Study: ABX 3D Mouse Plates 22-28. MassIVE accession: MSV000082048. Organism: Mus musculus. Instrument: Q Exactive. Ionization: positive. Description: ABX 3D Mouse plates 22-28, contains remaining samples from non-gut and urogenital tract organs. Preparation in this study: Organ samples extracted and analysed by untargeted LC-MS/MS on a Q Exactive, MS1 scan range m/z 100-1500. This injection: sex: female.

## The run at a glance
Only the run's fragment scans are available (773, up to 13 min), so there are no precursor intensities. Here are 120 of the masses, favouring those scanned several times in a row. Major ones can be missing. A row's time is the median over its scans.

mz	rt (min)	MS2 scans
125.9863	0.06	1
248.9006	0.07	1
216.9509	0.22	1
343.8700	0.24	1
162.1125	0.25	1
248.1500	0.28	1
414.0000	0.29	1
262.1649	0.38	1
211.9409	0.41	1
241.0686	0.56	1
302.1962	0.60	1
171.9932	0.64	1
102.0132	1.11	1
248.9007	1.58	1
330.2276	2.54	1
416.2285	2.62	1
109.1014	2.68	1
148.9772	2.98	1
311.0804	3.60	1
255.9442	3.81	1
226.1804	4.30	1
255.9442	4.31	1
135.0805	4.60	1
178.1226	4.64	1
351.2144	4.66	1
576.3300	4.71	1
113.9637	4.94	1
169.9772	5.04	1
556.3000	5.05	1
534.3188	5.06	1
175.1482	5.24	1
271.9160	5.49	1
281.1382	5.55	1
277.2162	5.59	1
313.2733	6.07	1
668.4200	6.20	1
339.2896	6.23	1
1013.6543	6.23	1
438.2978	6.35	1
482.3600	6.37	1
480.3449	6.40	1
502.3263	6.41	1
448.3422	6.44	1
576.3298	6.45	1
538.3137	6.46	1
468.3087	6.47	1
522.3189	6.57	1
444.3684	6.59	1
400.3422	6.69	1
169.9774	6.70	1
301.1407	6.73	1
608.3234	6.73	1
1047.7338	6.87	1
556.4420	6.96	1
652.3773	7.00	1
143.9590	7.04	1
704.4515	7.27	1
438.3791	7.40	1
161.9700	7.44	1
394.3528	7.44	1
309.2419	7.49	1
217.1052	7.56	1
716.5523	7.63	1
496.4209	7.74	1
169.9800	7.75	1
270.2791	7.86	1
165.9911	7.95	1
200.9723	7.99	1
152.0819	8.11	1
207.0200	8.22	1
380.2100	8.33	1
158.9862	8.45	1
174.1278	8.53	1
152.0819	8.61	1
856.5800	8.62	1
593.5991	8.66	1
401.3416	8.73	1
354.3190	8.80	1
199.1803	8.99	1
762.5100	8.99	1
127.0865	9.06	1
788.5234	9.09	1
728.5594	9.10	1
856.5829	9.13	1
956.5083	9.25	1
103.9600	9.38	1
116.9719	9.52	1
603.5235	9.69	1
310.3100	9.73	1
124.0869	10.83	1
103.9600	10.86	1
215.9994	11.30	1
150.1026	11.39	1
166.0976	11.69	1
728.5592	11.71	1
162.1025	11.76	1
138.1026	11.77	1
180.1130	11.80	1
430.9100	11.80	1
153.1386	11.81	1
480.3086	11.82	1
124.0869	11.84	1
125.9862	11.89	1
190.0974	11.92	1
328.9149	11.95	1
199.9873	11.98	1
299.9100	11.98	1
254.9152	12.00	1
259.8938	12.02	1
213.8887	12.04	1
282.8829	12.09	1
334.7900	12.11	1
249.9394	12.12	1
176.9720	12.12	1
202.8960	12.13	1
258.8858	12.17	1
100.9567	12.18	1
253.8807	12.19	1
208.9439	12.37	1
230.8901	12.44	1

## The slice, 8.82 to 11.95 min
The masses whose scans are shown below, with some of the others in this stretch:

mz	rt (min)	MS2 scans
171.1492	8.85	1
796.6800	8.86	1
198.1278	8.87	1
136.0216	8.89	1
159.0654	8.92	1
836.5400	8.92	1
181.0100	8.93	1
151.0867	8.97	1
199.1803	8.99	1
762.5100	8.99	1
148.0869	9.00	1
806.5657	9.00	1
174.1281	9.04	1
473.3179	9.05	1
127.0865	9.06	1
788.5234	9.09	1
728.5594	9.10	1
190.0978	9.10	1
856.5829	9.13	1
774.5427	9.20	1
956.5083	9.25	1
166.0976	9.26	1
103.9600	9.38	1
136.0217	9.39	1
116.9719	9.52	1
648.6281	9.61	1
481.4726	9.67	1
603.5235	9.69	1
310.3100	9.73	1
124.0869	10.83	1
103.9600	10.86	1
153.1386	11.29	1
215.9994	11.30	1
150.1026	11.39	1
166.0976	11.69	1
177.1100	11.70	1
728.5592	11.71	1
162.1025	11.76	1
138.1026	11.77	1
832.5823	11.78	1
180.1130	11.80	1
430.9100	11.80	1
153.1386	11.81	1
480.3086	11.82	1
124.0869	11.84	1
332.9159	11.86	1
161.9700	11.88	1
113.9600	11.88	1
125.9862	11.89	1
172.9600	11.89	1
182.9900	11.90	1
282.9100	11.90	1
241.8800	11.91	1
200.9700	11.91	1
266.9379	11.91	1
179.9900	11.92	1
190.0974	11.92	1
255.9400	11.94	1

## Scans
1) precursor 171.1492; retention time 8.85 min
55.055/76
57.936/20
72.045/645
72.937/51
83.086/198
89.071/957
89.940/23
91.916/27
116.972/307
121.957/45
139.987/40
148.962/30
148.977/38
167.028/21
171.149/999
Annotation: [M+H]+ of C9H18N2O; best candidate, uncertain: 3-Cyclohexyl-1,1-dimethylurea, CN(C)C(=O)NC1CCCCC1. Estimated probability 0.58.
Fragment ions: 171.149 C9H19N2O+ precursor; 89.071 C3H9N2O+ loss of C6H10; 83.086 C6H11+ loss of C3H8N2O; 72.045 C3H6NO+ loss of C6H13N; 55.055 C4H7+
Candidates for C9H18N2O [M+H]+, with the chance of each: 3-Cyclohexyl-1,1-dimethylurea, CN(C)C(=O)NC1CCCCC1, p=58%; not listed, p=42%

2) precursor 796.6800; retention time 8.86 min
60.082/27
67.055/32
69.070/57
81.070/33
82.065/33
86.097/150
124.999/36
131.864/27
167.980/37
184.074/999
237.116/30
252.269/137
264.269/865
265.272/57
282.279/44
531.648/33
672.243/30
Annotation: Fragments with one fitting formula: 86.097 C5H12N+, 69.070 C5H9+. No confident formula. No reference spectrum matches.

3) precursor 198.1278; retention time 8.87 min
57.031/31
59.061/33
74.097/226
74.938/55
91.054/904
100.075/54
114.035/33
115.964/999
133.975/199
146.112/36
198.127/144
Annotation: The ion is C14H16N+.

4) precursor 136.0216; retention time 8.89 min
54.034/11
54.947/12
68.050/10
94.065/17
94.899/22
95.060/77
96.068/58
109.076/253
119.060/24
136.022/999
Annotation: No confident formula. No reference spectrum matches.

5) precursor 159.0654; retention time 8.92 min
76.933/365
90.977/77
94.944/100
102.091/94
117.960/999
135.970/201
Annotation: Likely inorganic or metal-containing ion. Estimated probability 0.80.

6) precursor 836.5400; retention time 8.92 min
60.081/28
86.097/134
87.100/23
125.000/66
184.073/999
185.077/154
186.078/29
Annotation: Tentative composition C46H79NO10P+. A better scan would help confirm this. Estimated probability 0.70.
Fragment ions: 184.073 C5H15NO4P+; 125.000 C2H6O4P+; 86.097 C5H12N+

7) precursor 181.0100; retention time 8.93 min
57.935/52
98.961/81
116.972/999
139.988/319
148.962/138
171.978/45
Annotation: Likely inorganic or metal-containing ion. Estimated probability 0.80.

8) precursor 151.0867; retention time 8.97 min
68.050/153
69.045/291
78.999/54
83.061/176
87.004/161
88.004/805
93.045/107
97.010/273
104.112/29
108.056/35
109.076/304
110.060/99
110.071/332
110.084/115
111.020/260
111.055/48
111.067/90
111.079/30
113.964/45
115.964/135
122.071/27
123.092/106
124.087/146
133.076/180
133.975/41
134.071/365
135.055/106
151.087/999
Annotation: Likely formula C8H10N2O ([M+H]+, ion C8H11N2O+).

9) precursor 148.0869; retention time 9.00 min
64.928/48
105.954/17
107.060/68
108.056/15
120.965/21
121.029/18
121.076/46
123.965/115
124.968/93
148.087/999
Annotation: Tentative composition C8H10N3+.

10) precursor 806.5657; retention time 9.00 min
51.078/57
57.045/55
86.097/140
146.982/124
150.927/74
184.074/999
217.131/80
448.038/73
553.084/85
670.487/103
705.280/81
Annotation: Fragments with one fitting formula: 86.097 C5H12N+, 57.045 C2H5N2+. No confident formula. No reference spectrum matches.

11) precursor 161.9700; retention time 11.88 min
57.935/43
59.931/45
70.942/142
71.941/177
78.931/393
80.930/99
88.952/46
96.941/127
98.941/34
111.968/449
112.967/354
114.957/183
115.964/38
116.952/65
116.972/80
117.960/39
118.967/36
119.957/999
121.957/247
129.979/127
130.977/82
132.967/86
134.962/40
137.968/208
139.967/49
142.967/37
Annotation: Likely inorganic or metal-containing ion. Estimated probability 0.80.

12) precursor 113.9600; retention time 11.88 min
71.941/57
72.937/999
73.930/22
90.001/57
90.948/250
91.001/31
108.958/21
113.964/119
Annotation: Likely inorganic or metal-containing ion. Estimated probability 0.80.

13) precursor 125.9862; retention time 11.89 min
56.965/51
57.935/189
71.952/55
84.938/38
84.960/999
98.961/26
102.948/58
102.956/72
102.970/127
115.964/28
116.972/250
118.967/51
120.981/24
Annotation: Likely inorganic or metal-containing ion. Estimated probability 0.80.

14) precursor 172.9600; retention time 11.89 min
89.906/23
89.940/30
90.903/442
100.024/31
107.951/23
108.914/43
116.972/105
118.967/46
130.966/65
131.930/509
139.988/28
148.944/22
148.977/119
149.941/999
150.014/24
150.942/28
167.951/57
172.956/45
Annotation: Likely inorganic or metal-containing ion. Estimated probability 0.80.

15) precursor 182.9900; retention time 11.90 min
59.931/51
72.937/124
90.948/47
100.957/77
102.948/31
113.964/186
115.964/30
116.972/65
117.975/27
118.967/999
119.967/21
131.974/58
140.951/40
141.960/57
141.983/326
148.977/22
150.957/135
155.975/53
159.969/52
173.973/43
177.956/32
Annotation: Likely inorganic or metal-containing ion. Estimated probability 0.80.

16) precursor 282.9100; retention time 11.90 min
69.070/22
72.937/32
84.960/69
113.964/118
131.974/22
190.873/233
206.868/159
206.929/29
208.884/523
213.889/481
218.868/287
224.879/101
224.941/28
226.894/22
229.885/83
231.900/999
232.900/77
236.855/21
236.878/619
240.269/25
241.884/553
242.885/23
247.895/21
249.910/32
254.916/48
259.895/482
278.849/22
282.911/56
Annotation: Likely inorganic or metal-containing ion. Estimated probability 0.80.

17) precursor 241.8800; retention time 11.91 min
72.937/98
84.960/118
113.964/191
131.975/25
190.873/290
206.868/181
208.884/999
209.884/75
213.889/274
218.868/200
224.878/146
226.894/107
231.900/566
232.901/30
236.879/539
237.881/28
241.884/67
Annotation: Likely inorganic or metal-containing ion. Estimated probability 0.80.

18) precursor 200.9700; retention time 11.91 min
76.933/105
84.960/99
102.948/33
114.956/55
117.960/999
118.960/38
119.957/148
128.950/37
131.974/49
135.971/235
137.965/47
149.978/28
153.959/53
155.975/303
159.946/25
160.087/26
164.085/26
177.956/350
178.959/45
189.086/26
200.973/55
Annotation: Likely inorganic or metal-containing ion. Estimated probability 0.80.

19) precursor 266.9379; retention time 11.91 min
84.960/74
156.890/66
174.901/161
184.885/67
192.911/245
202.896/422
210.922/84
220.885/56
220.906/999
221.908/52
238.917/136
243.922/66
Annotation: Likely inorganic or metal-containing ion. Estimated probability 0.80.

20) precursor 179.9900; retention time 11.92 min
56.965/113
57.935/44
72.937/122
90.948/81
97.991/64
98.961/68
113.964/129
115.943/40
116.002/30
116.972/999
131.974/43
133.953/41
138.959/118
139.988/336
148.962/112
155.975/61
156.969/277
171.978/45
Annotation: Likely inorganic or metal-containing ion. Estimated probability 0.80.

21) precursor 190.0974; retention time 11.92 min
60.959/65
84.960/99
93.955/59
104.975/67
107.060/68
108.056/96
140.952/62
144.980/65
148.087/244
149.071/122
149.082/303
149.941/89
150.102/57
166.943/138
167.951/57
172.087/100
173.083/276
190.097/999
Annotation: The ion is C10H12N3O+. A better scan would help confirm this.

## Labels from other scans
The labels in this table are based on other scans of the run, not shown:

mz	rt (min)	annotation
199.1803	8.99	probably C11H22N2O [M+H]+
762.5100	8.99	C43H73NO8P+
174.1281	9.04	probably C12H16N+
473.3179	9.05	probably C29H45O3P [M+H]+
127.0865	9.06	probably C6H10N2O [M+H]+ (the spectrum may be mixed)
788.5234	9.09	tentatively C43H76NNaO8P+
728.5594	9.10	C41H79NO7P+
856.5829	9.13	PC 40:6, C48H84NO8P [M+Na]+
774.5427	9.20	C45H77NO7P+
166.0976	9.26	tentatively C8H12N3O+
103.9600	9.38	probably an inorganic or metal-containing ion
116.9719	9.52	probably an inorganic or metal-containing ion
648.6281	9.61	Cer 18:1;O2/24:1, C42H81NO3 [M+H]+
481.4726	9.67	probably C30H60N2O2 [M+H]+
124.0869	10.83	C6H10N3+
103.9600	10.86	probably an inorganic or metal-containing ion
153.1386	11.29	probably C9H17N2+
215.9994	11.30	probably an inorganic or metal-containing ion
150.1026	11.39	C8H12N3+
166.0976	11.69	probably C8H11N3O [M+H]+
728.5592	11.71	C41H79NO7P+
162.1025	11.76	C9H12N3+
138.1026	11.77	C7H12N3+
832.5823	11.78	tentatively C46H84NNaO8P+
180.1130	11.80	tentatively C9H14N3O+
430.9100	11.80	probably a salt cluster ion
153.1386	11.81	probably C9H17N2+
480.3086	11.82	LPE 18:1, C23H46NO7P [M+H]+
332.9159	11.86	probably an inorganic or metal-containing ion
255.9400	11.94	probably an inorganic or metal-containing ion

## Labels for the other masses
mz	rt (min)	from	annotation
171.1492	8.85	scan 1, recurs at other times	tentatively 3-Cyclohexyl-1,1-dimethylurea, C9H18N2O [M+H]+ (perhaps background, or a peak's tail)
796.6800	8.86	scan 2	unassigned
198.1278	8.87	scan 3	probably C14H16N+
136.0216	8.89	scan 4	unassigned
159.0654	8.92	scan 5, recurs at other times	probably an inorganic or metal-containing ion (perhaps background, or a peak's tail)
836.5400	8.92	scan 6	tentatively C46H79NO10P+
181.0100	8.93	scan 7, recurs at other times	probably an inorganic or metal-containing ion (perhaps background, or a peak's tail)
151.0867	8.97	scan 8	probably C8H10N2O [M+H]+
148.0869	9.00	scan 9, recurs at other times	tentatively C8H10N3+ (perhaps background, or a peak's tail)
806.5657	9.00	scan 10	unassigned
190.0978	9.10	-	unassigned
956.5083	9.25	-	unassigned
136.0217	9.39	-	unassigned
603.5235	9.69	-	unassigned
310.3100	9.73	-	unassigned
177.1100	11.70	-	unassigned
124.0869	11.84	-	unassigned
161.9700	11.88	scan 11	probably an inorganic or metal-containing ion
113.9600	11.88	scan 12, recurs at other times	probably an inorganic or metal-containing ion (perhaps background, or a peak's tail)
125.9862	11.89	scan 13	probably an inorganic or metal-containing ion
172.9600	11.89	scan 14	probably an inorganic or metal-containing ion
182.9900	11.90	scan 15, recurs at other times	probably an inorganic or metal-containing ion (perhaps background, or a peak's tail)
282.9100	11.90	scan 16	probably an inorganic or metal-containing ion
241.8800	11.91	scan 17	probably an inorganic or metal-containing ion
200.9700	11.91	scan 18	probably an inorganic or metal-containing ion
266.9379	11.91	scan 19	probably an inorganic or metal-containing ion
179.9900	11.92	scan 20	probably an inorganic or metal-containing ion
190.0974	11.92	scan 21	probably C10H12N3O+